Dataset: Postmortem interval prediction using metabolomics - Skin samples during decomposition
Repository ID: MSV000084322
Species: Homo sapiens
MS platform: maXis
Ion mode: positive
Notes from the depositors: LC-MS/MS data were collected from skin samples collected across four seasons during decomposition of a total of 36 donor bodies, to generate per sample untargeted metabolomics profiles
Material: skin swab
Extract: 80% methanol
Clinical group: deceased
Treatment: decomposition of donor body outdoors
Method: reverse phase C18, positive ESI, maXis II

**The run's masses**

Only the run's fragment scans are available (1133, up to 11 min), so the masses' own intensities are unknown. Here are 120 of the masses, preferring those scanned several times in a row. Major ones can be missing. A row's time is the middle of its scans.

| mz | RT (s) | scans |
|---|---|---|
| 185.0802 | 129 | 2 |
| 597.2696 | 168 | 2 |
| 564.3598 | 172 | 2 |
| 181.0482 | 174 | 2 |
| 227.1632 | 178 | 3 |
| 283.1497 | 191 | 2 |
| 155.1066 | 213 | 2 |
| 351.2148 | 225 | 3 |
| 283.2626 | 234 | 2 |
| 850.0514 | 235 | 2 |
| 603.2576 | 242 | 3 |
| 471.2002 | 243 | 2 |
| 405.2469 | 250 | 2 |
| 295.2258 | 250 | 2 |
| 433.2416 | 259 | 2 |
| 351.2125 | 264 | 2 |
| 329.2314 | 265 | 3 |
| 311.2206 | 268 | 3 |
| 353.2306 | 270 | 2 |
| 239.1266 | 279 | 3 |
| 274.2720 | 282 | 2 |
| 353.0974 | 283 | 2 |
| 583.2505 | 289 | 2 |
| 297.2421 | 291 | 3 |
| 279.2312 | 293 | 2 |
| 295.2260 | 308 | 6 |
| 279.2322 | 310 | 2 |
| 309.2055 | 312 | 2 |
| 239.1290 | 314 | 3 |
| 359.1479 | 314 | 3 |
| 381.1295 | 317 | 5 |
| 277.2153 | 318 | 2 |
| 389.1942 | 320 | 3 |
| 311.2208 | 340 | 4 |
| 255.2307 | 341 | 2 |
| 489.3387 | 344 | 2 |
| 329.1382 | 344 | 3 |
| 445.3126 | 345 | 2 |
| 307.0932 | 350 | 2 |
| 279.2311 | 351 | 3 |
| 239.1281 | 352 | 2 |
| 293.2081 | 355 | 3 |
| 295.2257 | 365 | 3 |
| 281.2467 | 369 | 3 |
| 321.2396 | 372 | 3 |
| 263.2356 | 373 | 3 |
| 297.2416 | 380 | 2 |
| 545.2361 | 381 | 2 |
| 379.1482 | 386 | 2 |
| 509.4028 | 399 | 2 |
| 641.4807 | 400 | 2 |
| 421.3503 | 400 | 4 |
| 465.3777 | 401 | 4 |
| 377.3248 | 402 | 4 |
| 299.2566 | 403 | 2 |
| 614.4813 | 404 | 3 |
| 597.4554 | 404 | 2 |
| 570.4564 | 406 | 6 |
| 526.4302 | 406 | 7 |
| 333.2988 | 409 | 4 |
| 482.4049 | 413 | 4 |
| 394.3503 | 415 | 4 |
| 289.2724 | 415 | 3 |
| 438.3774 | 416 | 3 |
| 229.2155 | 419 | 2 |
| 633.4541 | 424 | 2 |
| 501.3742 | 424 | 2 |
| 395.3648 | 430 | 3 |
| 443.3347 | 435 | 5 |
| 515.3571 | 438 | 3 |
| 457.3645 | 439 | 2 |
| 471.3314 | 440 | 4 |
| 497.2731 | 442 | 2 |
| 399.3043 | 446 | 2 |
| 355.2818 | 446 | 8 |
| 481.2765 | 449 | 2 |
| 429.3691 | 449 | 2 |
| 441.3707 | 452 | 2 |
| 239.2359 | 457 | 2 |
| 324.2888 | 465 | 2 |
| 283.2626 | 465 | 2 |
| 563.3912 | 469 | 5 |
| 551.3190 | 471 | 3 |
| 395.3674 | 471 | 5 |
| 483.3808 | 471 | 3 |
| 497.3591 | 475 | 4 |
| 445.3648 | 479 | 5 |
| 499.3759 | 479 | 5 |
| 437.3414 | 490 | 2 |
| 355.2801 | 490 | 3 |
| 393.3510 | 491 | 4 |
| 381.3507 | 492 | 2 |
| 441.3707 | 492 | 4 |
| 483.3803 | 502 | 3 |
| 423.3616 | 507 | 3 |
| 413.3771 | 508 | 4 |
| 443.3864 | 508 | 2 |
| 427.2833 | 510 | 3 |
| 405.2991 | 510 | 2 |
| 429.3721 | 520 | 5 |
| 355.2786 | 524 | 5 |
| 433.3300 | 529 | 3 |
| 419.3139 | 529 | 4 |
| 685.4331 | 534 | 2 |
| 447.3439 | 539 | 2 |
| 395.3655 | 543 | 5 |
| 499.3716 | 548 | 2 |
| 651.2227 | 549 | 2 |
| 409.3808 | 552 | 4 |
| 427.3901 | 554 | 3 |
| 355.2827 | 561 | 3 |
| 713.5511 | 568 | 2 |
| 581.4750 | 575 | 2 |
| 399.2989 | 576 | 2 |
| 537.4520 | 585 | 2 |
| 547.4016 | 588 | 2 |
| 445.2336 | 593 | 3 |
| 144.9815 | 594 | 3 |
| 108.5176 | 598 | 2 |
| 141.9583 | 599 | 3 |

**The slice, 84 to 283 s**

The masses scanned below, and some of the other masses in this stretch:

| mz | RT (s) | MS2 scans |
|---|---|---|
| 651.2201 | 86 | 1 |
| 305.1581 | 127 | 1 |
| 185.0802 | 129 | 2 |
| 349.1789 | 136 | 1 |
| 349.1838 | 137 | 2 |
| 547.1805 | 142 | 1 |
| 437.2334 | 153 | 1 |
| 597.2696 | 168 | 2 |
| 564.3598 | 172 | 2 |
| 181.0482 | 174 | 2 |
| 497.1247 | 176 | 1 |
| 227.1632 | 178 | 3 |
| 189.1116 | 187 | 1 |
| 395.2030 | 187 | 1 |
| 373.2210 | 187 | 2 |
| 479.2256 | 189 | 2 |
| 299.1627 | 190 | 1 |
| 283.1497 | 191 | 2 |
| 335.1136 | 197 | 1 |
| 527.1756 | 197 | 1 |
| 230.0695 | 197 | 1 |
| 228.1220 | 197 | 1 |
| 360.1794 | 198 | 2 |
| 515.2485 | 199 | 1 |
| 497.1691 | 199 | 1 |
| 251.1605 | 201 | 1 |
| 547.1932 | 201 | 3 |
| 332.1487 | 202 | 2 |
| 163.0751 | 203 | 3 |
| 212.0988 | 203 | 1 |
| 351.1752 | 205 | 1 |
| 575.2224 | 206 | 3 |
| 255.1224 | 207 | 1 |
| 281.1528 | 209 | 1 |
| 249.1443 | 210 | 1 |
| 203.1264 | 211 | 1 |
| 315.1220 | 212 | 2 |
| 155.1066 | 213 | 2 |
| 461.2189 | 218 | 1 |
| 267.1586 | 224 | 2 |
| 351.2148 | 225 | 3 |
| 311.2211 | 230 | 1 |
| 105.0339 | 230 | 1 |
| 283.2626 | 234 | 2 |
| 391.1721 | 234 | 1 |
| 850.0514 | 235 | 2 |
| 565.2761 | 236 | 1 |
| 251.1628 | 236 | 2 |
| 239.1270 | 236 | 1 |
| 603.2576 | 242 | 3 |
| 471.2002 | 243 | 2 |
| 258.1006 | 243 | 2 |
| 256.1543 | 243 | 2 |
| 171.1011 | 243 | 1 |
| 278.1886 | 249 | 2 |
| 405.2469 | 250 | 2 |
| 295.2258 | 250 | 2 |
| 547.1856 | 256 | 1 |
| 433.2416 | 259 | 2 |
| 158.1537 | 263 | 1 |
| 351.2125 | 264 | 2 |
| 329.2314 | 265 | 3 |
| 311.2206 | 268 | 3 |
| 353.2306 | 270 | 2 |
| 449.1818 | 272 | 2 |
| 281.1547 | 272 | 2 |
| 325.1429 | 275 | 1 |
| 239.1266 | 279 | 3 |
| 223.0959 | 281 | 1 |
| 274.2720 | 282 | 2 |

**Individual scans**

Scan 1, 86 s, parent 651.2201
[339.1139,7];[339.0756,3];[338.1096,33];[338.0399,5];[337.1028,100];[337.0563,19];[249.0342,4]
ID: Composition C36H36NaO10+; not identified further.

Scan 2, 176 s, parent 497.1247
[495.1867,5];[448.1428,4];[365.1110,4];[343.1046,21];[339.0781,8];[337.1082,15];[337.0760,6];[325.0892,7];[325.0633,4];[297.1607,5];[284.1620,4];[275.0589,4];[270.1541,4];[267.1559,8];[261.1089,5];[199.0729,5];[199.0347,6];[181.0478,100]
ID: [M+H]+ of C22H24O13; a weak lead is COc1cc(C(=O)OCC2OC(Oc3cc(C(=O)O)ccc3O)C(O)C(O)C2O)cc(OC)c1O or something close to it. This scan alone may not settle the call.
Annotated peaks:
181.0478 = C9H9O4+
275.0589 = C7H15O11+
325.0892 = C15H17O8+
337.0760 = C12H17O11+
337.1082 = C20H17O5+
343.1046 = C15H19O9+
365.1110 = C14H21O11+

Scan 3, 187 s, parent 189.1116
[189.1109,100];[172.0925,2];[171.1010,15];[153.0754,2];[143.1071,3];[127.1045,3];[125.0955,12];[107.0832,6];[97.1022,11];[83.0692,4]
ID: Tentative: Azelaic acid (C9H16O4, [M+H]+), O=C(O)CCCCCCCC(=O)O, or a close isomer. Shorthand FA 9:1;O2.
Annotated peaks:
97.1022 = C7H13+
125.0955 = C8H13O+
143.1071 = C8H15O2+
171.1010 = C9H15O3+
189.1109 = C9H17O4+ precursor

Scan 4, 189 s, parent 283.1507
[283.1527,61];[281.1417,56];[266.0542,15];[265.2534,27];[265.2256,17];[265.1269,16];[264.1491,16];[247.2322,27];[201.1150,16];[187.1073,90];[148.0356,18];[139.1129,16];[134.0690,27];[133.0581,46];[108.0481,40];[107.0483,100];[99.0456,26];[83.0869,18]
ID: Best ion formula, uncertain: C15H23O5+. This scan alone may not settle the call. Much of the strong signal is not assigned to this ion.

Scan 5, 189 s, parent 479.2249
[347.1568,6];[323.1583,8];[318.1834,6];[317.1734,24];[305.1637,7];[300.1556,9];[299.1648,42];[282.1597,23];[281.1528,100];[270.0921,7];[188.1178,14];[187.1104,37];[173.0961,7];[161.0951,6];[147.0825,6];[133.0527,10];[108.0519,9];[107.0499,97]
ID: [M+H]+ of C25H34O9; a weak lead is OCC1OC(OC(CCc2ccc(O)cc2)CC(O)CCc2ccc(O)cc2)C(O)C(O)C1O or something close to it.
Annotated peaks:
107.0499 = C7H7O+
161.0951 = C11H13O+
173.0961 = C12H13O+
187.1104 = C13H15O+
281.1528 = C19H21O2+
299.1648 = C19H23O3+
317.1734 = C19H25O4+
Possible structures for C25H34O9 [M+H]+ (probability):
OCC1OC(OC(CCc2ccc(O)cc2)CC(O)CCc2ccc(O)cc2)C(O)C(O)C1O 0.32
OCC1OC(OC(CCc2ccc(O)cc2)C(O)CCCc2ccc(O)cc2)C(O)C(O)C1O 0.04
not listed 0.64

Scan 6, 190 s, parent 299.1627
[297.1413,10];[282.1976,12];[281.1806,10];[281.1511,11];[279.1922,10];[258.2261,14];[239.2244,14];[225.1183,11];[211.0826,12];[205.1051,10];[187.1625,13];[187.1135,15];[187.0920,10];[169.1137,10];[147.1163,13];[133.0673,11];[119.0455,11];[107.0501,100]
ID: Composition C19H23O3+; not identified further.
Annotated peaks:
107.0501 = C7H7O+
147.1163 = C11H15+
187.1135 = C13H15O+
281.1511 = C19H21O2+

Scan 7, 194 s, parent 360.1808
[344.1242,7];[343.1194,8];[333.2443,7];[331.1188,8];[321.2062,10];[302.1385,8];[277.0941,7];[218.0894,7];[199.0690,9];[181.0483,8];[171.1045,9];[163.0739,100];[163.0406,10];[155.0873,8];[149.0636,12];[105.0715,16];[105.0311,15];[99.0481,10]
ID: Best ion formula, uncertain: C20H26NO5+. This scan alone may not settle the call.
Annotated peaks:
105.0715 = C8H9+
155.0873 = C12H11+
163.0406 = C9H7O3+
163.0739 = C10H11O2+
181.0483 = C9H9O4+
302.1385 = C17H20NO4+

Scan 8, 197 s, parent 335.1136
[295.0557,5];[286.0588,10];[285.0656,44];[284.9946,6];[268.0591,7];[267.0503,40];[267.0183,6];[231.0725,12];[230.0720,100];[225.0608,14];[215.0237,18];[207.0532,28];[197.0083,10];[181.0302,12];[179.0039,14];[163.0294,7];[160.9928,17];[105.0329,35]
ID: Reads as metal adduct ion.

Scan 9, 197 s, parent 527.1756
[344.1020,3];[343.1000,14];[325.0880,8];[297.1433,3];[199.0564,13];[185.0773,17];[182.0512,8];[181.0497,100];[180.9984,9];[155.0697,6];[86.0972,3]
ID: [M+H]+ of C24H30O13; a weak lead is COc1cc(C(=O)OCC2OC(Oc3cc(OC)c(OC)c(OC)c3)C(O)C(O)C2O)cc(OC)c1O or something close to it.
Annotated peaks:
155.0697 = C8H11O3+
180.9984 = C4H5O8+
181.0497 = C9H9O4+
343.1000 = C15H19O9+
Possible structures for C24H30O13 [M+H]+ (probability):
COc1cc(C(=O)OCC2OC(Oc3cc(OC)c(OC)c(OC)c3)C(O)C(O)C2O)cc(OC)c1O 0.12
COc1cc(OC)c(OC2OC(COC(=O)c3cc(OC)c(O)c(OC)c3)C(O)C(O)C2O)c(OC)c1 (in silico) 0.04
not listed 0.84

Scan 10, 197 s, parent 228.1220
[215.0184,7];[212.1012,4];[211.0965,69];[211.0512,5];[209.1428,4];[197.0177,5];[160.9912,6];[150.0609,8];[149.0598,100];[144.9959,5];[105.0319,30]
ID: [M+NH4]+ of C11H14O4, probably 2-(2-Hydroxyethoxy)ethyl benzoate, O=C(OCCOCCO)c1ccccc1.
Annotated peaks:
105.0319 = C7H5O+ benzoyl
149.0598 = C9H9O2+ (*CCOC(=O)c1ccccc1)
211.0965 = C11H15O4+
Possible structures for C11H14O4 [M+NH4]+ (probability):
2-(2-Hydroxyethoxy)ethyl benzoate, O=C(OCCOCCO)c1ccccc1 0.75
not listed 0.25

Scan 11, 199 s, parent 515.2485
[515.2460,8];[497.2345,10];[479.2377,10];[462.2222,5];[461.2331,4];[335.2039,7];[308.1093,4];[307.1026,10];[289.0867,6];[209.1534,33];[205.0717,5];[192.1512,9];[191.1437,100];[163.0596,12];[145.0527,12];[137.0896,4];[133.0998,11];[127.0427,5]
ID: Ion C25H39O11+, likely [M+H]+ of C25H38O11; structure open.
Annotated peaks:
133.0998 = C10H13+
163.0596 = C6H11O5+
191.1437 = C13H19O+
205.0717 = C8H13O6+
209.1534 = C13H21O2+
307.1026 = C12H19O9+
497.2345 = C25H37O10+
515.2460 = C25H39O11+ precursor

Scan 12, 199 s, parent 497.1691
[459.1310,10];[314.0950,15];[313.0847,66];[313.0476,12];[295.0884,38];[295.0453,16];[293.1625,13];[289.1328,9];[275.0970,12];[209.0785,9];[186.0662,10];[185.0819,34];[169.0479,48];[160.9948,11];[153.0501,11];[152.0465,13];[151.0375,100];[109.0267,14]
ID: Best ion formula, uncertain: C23H29O12+. This scan alone may not settle the call.
Annotated peaks:
109.0267 = C6H5O2+
151.0375 = C8H7O3+
169.0479 = C8H9O4+
185.0819 = C9H13O4+
275.0970 = C8H19O10+
295.0453 = C13H11O8+
Possible structures for C23H28O12 [M+H]+ (probability):
COc1cc(C(=O)OCC2OC(Oc3cc(OC)c(OC)c(OC)c3)C(O)C(O)C2O)ccc1O 0.11
not listed 0.89

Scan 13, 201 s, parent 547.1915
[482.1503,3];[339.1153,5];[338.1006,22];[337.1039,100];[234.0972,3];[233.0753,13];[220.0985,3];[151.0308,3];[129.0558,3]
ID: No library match. Ranked ion formulas (unconfirmed): C26H31N2O11+, score 0.14.

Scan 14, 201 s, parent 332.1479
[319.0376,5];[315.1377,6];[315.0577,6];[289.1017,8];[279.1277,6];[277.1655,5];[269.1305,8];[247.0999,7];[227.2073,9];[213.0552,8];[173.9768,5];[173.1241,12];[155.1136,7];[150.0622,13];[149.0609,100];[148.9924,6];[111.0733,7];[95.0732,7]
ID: Ion C18H22NO5+, likely [M+NH4]+ of C18H18O5; structure open. This scan alone may not settle the call.
Annotated peaks:
149.0609 = C9H9O2+
213.0552 = C13H9O3+
Possible structures for C18H18O5 [M+NH4]+ (probability):
Diethylene glycol dibenzoate, O=C(OCCOCCOC(=O)c1ccccc1)c1ccccc1 0.32
not listed 0.68

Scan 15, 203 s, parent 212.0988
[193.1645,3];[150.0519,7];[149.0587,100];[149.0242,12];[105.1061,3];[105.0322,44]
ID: [M+H]+ of C11H14O4; best candidate, uncertain: 2-(2-Hydroxyethoxy)ethyl benzoate, O=C(OCCOCCO)c1ccccc1. What was isolated is the M+1 isotope of that ion.

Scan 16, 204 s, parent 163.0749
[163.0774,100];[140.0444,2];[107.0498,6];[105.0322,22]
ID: Ion C10H11O2+, likely [M+H]+ of C10H10O2; structure open.
Annotated peaks:
105.0322 = C7H5O+
107.0498 = C7H7O+
Possible structures for C10H10O2 [M+H]+ (probability):
Allyl benzoate, C=CCOC(=O)c1ccccc1 0.35
Benzoylacetone, CC(=O)CC(=O)c1ccccc1 0.10
1-(7-methoxycyclohepta-1,3,4,6-tetraen-1-yl)ethanone, COC1=CC=C=CC=C1C(C)=O 0.10
not listed 0.45

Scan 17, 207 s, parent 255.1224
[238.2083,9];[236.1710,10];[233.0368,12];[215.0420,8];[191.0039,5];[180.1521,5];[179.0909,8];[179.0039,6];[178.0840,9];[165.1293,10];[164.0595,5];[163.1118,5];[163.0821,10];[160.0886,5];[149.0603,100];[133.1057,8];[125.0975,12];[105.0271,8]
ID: Best ion formula, uncertain: C13H19O5+. This scan alone may not settle the call.
Annotated peaks:
125.0975 = C8H13O+
149.0603 = C9H9O2+
163.1118 = C11H15O+
165.1293 = C11H17O+
179.0909 = C7H15O5+

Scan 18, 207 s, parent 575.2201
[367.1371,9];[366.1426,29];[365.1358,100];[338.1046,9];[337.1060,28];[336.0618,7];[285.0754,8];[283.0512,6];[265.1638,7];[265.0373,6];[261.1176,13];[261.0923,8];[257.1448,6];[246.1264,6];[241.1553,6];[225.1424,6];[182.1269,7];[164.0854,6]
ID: Ion C31H36NaO9+, likely [M+Na]+ of C31H36O9; structure open. This scan alone may not settle the call.
Annotated peaks:
241.1553 = C15H22NaO+
265.0373 = C12H9O7+
265.1638 = C12H25O6+

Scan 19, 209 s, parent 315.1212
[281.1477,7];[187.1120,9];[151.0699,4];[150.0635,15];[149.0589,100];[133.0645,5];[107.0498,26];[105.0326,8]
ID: [M+H]+ of C18H18O5, probably Diethylene glycol dibenzoate, O=C(OCCOCCOC(=O)c1ccccc1)c1ccccc1. This scan alone may not settle the call.
Annotated peaks:
105.0326 = C7H5O+ benzoyl
107.0498 = C7H7O+ (*C(=O)c1ccccc1)
133.0645 = C9H9O+
149.0589 = C9H9O2+ (*CCOC(=O)c1ccccc1)
187.1120 = C13H15O+
Possible structures for C18H18O5 [M+H]+ (probability):
Diethylene glycol dibenzoate, O=C(OCCOCCOC(=O)c1ccccc1)c1ccccc1 0.87
not listed 0.13

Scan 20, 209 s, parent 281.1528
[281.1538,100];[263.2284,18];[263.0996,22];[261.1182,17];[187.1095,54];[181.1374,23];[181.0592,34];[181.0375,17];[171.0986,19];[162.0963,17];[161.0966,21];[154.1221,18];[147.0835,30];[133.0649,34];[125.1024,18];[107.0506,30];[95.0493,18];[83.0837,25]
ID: Composition C19H21O2+; not identified further. This scan alone may not settle the call. Much of the strong signal is not assigned to this ion.

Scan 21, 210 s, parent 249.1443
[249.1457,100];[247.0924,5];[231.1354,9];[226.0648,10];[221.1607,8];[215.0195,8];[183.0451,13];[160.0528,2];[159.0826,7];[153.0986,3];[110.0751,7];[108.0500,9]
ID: Best ion formula, uncertain: C13H22NaO3+. This ion alone may not settle the call.

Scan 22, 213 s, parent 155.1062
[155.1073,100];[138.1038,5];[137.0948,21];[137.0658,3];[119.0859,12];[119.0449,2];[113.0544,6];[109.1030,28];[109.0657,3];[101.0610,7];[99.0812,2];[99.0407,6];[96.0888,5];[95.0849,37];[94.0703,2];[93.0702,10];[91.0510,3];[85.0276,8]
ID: Composition C9H15O2+; not identified further.
Annotated peaks:
85.0276 = C4H5O2+
93.0702 = C7H9+
95.0849 = C7H11+
99.0812 = C6H11O+
101.0610 = C5H9O2+
109.0657 = C7H9O+
109.1030 = C8H13+
119.0859 = C9H11+
137.0948 = C9H13O+
155.1073 = C9H15O2+ precursor

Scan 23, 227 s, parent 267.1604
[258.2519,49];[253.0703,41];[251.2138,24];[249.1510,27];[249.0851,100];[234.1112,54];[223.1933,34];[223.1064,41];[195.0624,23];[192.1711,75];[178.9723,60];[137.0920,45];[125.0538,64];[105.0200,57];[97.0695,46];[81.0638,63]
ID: Best ion formula, uncertain: C15H23O4+. This scan alone may not settle the call. Much of the strong signal is not assigned to this ion.

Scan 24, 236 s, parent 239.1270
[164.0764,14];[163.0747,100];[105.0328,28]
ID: Ion C13H19O4+, likely [M+H]+ of C13H18O4; structure open.
Annotated peaks:
105.0328 = C7H5O+
163.0747 = C10H11O2+

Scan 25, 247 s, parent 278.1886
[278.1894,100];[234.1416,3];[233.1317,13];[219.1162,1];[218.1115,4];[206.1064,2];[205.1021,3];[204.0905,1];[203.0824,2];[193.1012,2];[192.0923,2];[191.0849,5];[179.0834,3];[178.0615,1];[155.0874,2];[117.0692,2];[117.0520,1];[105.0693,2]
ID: Composition C20H24N+; not identified further. Class: Dibenzocycloheptenes.
Annotated peaks:
105.0693 = C8H9+
117.0692 = C9H9+
155.0874 = C12H11+
191.0849 = C15H11+
193.1012 = C15H13+
205.1021 = C16H13+
233.1317 = C18H17+
278.1894 = C20H24N+ precursor

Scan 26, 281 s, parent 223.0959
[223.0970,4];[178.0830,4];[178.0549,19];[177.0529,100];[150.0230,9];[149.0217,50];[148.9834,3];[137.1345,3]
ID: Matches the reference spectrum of Diethyl phthalate. Formula C12H14O4, ion [M+H]+, structure CCOC(=O)c1ccccc1C(=O)OCC. Isomers are not excluded.
Annotated peaks:
149.0217 = C8H5O3+
177.0529 = C10H9O3+
223.0970 = C12H15O4+ precursor

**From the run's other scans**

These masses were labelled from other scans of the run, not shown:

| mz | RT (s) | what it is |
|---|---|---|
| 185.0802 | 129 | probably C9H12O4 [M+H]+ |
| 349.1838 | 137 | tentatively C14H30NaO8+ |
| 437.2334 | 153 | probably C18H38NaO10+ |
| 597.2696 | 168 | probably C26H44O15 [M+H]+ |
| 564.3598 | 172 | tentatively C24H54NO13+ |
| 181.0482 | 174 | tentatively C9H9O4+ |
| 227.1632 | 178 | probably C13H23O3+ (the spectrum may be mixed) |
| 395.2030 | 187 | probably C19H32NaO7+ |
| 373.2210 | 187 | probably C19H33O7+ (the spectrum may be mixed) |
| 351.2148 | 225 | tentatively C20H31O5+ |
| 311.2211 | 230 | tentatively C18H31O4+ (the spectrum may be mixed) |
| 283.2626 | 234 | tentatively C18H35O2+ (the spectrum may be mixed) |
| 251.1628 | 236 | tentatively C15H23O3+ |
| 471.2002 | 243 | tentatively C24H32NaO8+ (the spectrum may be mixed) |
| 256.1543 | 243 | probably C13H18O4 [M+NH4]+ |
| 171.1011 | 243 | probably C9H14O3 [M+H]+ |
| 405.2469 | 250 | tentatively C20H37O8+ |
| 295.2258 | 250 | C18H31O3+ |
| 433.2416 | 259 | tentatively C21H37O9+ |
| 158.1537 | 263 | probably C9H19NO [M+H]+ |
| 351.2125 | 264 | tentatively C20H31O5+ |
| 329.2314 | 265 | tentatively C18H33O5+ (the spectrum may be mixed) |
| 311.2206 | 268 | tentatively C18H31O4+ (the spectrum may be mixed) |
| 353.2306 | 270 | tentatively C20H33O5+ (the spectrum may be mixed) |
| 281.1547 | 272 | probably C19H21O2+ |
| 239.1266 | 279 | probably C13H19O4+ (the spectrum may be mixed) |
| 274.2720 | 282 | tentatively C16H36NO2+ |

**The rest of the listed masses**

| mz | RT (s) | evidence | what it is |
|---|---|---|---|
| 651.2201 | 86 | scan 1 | C36H36NaO10+ |
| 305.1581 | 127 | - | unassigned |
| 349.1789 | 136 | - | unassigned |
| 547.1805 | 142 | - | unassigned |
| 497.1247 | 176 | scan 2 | tentatively COc1cc(C(=O)OCC2OC(Oc3cc(C(=O)O)ccc3O)C(O)C(O)C2O)cc(OC)c1O or an isomer, C22H24O13 [M+H]+ |
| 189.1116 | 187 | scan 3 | tentatively Azelaic acid or an isomer, C9H16O4 [M+H]+ |
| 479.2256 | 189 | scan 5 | tentatively OCC1OC(OC(CCc2ccc(O)cc2)CC(O)CCc2ccc(O)cc2)C(O)C(O)C1O or an isomer, C25H34O9 [M+H]+ |
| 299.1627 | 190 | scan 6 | C19H23O3+ |
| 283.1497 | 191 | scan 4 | tentatively C15H23O5+ (the spectrum may be mixed) |
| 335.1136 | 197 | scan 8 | probably a metal adduct ion |
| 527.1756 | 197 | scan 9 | tentatively COc1cc(C(=O)OCC2OC(Oc3cc(OC)c(OC)c(OC)c3)C(O)C(O)C2O)cc(OC)c1O or an isomer, C24H30O13 [M+H]+ |
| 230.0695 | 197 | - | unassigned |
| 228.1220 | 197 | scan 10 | likely 2-(2-Hydroxyethoxy)ethyl benzoate, C11H14O4 [M+NH4]+, usually a lab contaminant |
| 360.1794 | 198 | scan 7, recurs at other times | tentatively C20H26NO5+ (perhaps background, or a peak's tail) |
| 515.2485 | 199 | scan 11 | probably C25H38O11 [M+H]+ |
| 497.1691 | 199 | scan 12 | tentatively C23H29O12+ |
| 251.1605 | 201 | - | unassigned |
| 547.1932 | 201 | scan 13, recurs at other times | unassigned (perhaps background, or a peak's tail) |
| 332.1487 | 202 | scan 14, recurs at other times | probably C18H18O5 [M+NH4]+ (perhaps background, or a peak's tail) |
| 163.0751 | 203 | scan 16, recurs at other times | probably C10H10O2 [M+H]+ (perhaps background, or a peak's tail) |
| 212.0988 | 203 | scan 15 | perhaps an isotope peak of C11H15O4+ |
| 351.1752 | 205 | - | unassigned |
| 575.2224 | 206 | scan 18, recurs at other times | probably C31H36O9 [M+Na]+ (perhaps background, or a peak's tail) |
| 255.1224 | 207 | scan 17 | tentatively C13H19O5+ |
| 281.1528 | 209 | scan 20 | probably C19H21O2+ (the spectrum may be mixed) |
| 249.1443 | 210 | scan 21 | tentatively C13H22NaO3+ |
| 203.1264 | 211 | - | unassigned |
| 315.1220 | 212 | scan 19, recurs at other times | likely Diethylene glycol dibenzoate, C18H18O5 [M+H]+, usually a lab contaminant (perhaps background, or a peak's tail) |
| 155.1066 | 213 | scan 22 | C9H15O2+ |
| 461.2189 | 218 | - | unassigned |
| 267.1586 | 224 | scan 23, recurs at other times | tentatively C15H23O4+ (the spectrum may be mixed) (perhaps background, or a peak's tail) |
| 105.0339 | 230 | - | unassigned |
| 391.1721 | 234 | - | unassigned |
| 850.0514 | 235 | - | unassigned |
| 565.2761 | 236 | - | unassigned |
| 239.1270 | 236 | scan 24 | probably C13H18O4 [M+H]+ |
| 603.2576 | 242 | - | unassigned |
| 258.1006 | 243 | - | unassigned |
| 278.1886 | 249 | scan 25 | C20H24N+ |
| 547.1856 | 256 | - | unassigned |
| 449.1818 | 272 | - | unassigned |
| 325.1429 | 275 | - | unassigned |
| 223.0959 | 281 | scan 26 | putatively Diethyl phthalate, C12H14O4 [M+H]+, usually a lab contaminant |